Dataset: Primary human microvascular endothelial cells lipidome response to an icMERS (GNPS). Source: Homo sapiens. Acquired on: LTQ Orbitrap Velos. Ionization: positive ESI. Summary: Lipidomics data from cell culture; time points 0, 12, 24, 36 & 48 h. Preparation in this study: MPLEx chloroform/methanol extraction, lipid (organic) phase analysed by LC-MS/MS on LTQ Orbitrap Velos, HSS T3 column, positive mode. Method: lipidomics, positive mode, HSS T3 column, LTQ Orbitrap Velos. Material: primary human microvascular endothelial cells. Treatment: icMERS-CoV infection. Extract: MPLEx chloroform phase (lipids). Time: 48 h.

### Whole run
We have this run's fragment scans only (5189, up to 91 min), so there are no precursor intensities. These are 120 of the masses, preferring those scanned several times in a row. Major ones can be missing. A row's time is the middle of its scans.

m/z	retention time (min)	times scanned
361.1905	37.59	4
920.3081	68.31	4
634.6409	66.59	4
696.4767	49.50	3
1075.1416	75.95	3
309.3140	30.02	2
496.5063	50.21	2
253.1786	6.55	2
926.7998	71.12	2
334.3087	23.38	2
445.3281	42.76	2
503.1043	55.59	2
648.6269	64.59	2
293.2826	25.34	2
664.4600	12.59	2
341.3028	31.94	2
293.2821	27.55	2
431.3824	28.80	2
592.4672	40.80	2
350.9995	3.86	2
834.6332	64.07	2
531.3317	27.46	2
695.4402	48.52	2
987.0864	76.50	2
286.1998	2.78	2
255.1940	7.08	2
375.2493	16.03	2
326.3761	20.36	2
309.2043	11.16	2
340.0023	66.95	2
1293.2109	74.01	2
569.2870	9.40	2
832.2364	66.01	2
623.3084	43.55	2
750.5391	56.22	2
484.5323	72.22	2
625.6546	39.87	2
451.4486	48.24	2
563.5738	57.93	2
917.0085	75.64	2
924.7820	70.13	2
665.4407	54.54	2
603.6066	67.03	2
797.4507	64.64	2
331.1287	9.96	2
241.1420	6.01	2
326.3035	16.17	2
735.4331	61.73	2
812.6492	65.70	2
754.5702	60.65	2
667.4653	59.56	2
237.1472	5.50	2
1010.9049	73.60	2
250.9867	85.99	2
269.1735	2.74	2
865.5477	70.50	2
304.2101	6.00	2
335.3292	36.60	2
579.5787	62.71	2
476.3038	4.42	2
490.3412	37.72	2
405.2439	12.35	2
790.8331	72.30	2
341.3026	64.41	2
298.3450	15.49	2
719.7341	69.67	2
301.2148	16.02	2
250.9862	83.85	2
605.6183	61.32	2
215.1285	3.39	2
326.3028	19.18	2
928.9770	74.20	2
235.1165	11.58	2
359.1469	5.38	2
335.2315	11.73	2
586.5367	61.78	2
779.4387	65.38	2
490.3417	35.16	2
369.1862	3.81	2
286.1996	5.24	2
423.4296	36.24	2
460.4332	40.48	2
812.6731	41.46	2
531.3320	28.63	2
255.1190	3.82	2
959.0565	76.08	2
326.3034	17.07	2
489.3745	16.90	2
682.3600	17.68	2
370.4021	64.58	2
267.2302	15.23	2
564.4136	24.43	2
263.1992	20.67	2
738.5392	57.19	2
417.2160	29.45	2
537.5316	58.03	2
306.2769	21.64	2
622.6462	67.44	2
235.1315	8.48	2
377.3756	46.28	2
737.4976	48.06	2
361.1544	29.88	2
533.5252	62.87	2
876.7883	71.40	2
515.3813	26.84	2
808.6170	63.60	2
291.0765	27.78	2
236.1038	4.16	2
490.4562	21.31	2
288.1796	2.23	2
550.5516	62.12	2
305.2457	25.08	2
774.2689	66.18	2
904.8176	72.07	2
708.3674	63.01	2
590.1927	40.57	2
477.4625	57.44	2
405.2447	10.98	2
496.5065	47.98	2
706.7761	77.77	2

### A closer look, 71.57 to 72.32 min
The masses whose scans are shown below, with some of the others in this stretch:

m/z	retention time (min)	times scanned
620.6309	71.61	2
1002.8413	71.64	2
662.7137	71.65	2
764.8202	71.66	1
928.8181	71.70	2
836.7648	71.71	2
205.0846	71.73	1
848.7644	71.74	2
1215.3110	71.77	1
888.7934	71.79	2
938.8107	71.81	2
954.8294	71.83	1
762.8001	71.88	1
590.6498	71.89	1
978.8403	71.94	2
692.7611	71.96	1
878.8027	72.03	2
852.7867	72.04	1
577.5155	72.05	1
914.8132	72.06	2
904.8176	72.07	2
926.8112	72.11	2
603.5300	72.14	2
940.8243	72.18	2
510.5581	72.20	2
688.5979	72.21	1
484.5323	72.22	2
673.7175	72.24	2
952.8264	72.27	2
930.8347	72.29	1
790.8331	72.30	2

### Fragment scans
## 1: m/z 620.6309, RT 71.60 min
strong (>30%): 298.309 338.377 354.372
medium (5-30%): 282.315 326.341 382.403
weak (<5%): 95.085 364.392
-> Ion formula C41H82NO2+; adduct and structure open.
Peak assignments: 95.085: C7H11+; 282.315: C19H40N+; 298.309: C19H40NO+; 326.341: C21H44NO+; 338.377: C23H48N+; 354.372: C23H48NO+; 364.392: C25H50N+; 382.403: C25H52NO+

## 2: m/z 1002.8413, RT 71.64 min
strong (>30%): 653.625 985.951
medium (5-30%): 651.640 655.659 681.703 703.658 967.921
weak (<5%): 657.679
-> Ion formula probably C65H112NO6+.

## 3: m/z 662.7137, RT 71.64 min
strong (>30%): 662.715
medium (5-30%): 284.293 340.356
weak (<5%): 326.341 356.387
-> Ion formula probably C45H92NO+.
Peak assignments: 284.293: C18H38NO+; 326.341: C21H44NO+; 340.356: C22H46NO+; 356.387: C23H50NO+; 662.715: precursor
Structure candidates for C45H91NO [M+H]+, most likely first: CCCCCCCCCCCCCCCCCCCCCCCNC(=O)CCCCCCCCCCCCCCCCCCCCC (in silico), p=0.17; none of these, p=0.83

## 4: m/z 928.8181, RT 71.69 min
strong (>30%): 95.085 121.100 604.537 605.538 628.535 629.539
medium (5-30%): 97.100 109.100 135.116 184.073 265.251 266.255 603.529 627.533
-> Ion formula probably C59H108NO6+. What was isolated is the M+2 isotope of that ion.

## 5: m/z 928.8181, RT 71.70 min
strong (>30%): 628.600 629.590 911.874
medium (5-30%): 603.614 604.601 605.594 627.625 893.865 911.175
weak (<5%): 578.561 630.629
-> Ion formula probably C59H108NO6+. What was isolated is the M+2 isotope of that ion.

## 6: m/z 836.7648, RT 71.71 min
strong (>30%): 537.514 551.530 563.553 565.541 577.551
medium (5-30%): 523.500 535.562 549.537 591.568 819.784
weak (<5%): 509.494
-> Ion formula probably C52H102NO6+.

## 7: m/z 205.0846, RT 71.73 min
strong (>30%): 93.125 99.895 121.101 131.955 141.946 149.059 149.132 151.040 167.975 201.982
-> Ion formula probably C12H13O3+.

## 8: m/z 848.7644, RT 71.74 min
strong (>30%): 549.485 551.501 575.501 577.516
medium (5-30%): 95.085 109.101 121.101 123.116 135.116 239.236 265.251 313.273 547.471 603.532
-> Lipid: TG 50:2 (C53H98O6, [M+NH4]+). Only the total of carbons and double bonds is known.
Peak assignments: 95.085: C7H11+; 109.101: C8H13+; 121.101: C9H13+; 123.116: C9H15+; 135.116: C10H15+; 239.236: C16H31O+; 265.251: C18H33O+; 313.273: C19H37O3+; 547.471: C35H63O4+; 549.485: C35H65O4+; 551.501: C35H67O4+; 575.501: C37H67O4+; 577.516: C37H69O4+; 603.532: C39H71O4+

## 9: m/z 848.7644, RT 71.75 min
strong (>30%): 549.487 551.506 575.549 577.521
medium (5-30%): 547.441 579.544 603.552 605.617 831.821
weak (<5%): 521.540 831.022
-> Ion formula C53H102NO6+; adduct and structure open.

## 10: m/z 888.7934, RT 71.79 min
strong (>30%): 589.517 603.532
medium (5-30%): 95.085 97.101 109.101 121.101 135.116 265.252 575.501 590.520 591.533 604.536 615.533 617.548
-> [M+NH4]+ of TG 53:3, C56H102O6 (rule-based lipid annotation). Sum composition; the individual chains are not resolved.
Peak assignments: 95.085: C7H11+; 97.101: C7H13+; 109.101: C8H13+; 121.101: C9H13+; 135.116: C10H15+; 265.252: C18H33O+; 575.501: C37H67O4+; 589.517: C38H69O4+; 591.533: C38H71O4+; 603.532: C39H71O4+; 615.533: C40H71O4+; 617.548: C40H73O4+

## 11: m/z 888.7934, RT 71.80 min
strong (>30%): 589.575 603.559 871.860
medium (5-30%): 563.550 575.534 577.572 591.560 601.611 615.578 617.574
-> Ion formula probably C56H106NO6+.
Peak assignments: 603.559: C39H73NO3+•; 617.574: C40H75NO3+•

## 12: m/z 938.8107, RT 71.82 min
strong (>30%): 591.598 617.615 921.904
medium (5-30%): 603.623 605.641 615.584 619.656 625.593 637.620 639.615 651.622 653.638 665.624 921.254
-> Ion formula probably C60H108NO6+.

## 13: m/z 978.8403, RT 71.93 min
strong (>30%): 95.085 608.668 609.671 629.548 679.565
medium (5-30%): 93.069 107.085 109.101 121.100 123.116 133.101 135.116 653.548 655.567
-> Ion formula probably C63H112NO6+. Likely class: Glycerolipids.
Peak assignments: 93.069: C7H9+; 95.085: C7H11+; 107.085: C8H11+; 109.101: C8H13+; 121.100: C9H13+; 123.116: C9H15+; 133.101: C10H13+; 135.116: C10H15+; 608.668: C41H86NO+; 629.548: C41H73O4+; 653.548: C43H73O4+; 679.565: C45H75O4+

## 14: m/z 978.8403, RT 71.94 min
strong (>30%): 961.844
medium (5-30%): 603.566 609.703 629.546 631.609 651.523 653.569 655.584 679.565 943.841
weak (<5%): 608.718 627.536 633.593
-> Ion formula probably C63H112NO6+. Likely class: Glycerolipids.
Peak assignments: 603.566: C40H75O3+; 629.546: C41H73O4+; 633.593: C45H77O+; 653.569: C40H77O6+; 655.584: C40H79O6+; 679.565: C45H75O4+; 961.844: C63H111NO5+•

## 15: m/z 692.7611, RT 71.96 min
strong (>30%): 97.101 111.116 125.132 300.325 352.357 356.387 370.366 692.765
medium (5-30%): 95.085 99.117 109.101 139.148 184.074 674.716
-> Likely inorganic or metal-containing ion. This scan alone may not settle the call.

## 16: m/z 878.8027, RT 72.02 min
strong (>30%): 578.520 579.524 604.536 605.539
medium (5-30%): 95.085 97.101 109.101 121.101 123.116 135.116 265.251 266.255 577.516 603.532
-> Small ions: 135.116 C10H15+, 123.116 C9H15+, 121.101 C9H13+, 109.101 C8H13+, 97.101 C7H13+, 95.085 C7H11+. Formula: undetermined. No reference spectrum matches.

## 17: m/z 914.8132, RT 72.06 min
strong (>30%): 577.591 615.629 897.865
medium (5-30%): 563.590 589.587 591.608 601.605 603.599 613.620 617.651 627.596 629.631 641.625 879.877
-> Ion formula probably C58H108NO6+.

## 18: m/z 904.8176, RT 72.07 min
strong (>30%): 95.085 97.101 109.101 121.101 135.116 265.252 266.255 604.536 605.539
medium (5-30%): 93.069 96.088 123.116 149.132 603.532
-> Small ions: 149.132 C11H17+, 135.116 C10H15+, 123.116 C9H15+, 121.101 C9H13+, 109.101 C8H13+, 97.101 C7H13+, 95.085 C7H11+, 93.069 C7H9+. Formula: undetermined. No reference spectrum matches.

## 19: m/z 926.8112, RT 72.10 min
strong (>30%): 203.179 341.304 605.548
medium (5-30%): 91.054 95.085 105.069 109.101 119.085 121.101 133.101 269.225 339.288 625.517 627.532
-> [M+NH4]+ of TG 56:5, C59H104O6 (rule-based lipid annotation). Only the total of carbons and double bonds is known.
Peak assignments: 91.054: C7H7+; 95.085: C7H11+; 105.069: C8H9+; 109.101: C8H13+; 119.085: C9H11+; 121.101: C9H13+; 133.101: C10H13+; 203.179: C15H23+; 269.225: C20H29+; 339.288: C21H39O3+; 341.304: C21H41O3+; 605.548: C39H73O4+; 625.517: C41H69O4+; 627.532: C41H71O4+

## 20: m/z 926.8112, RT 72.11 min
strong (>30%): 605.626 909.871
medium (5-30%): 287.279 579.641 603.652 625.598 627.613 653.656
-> Ion formula probably C59H108NO6+.

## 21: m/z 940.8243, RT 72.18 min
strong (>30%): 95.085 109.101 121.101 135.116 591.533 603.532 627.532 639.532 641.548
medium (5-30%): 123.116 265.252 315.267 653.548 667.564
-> triacylglycerol; TG 57:5; C60H106O6; [M+NH4]+.
Peak assignments: 95.085: C7H11+; 109.101: C8H13+; 121.101: C9H13+; 123.116: C9H15+; 135.116: C10H15+; 265.252: C18H33O+; 315.267: C22H35O+; 591.533: C38H71O4+; 603.532: C39H71O4+; 627.532: C41H71O4+; 639.532: C42H71O4+; 641.548: C42H73O4+; 653.548: C43H73O4+; 667.564: C44H75O4+

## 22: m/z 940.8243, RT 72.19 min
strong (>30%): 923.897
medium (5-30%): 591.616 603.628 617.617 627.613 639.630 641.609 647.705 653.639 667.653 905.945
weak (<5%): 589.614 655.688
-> Ion formula probably C60H110NO6+. This scan alone may not settle the call.

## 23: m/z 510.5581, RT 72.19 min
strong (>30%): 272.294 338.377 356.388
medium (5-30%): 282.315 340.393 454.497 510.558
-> Ion C34H72NO+, likely [M]+ of C34H72NO; structure open.
Peak assignments: 272.294: C17H38NO+; 282.315: C19H40N+; 338.377: C23H48N+; 340.393: C23H50N+; 356.388: C23H50NO+; 454.497: C30H64NO+; 510.558: precursor
Structure candidates for C34H72NO [M]+, most likely first: CCCCCCCCCCCCCCCCC[N+](CCO)(CCCC)CCCCCCCCCCC (in silico), p=0.14; none of these, p=0.86

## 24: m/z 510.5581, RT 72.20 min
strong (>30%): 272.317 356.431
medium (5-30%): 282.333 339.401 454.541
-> Ion formula C34H72NO+; adduct and structure open. This scan alone may not settle the call. Some main peaks are unassigned, so the spectrum may be mixed.

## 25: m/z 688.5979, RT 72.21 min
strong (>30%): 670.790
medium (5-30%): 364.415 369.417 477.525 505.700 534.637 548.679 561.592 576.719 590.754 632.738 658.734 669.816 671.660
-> Ion formula probably C47H78NO2+. This scan alone may not settle the call.

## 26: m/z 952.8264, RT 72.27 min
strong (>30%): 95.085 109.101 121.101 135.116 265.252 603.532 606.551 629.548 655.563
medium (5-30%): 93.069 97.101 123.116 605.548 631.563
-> triacylglycerol; TG 58:6; C61H106O6; [M+NH4]+. Sum composition; the individual chains are not resolved.
Peak assignments: 93.069: C7H9+; 95.085: C7H11+; 97.101: C7H13+; 109.101: C8H13+; 121.101: C9H13+; 123.116: C9H15+; 135.116: C10H15+; 265.252: C18H33O+; 603.532: C39H71O4+; 605.548: C39H73O4+; 629.548: C41H73O4+; 631.563: C41H75O4+; 655.563: C43H75O4+

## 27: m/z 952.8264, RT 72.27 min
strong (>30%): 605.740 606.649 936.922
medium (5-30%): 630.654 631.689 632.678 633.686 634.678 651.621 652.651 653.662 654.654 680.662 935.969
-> Ion formula probably C61H110NO6+.

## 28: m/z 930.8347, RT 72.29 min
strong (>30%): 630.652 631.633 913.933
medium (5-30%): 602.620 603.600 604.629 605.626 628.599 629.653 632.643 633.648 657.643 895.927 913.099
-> Ion formula probably C59H110NO6+. What was isolated is the M+2 isotope of that ion.

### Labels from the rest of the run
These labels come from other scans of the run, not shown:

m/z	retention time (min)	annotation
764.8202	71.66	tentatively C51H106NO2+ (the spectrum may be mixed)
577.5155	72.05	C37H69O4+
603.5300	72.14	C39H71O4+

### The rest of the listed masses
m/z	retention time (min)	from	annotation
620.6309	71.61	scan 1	C41H82NO2+
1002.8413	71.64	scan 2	tentatively C65H112NO6+
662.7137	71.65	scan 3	tentatively C45H92NO+
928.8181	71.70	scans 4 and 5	perhaps an isotope peak of C59H108NO6+
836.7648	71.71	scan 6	tentatively C52H102NO6+
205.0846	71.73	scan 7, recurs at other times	tentatively C12H13O3+ (perhaps background, or a peak's tail)
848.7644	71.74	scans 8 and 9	TG 50:2, C53H98O6 [M+NH4]+
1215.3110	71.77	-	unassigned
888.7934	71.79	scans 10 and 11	TG 53:3, C56H102O6 [M+NH4]+
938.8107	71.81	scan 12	tentatively C60H108NO6+
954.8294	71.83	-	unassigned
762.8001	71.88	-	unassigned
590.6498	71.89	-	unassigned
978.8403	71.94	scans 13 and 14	tentatively C63H112NO6+
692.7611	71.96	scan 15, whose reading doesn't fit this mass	unassigned
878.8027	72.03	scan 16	unassigned
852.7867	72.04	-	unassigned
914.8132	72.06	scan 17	tentatively C58H108NO6+
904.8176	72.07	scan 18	unassigned
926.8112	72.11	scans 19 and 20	TG 56:5, C59H104O6 [M+NH4]+
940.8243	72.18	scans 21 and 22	TG 57:5, C60H106O6 [M+NH4]+
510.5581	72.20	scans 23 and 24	probably C34H72NO [M]+
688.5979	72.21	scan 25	tentatively C47H78NO2+
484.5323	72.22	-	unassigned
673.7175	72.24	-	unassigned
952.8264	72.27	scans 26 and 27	TG 58:6, C61H106O6 [M+NH4]+
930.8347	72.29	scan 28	perhaps an isotope peak of C59H110NO6+
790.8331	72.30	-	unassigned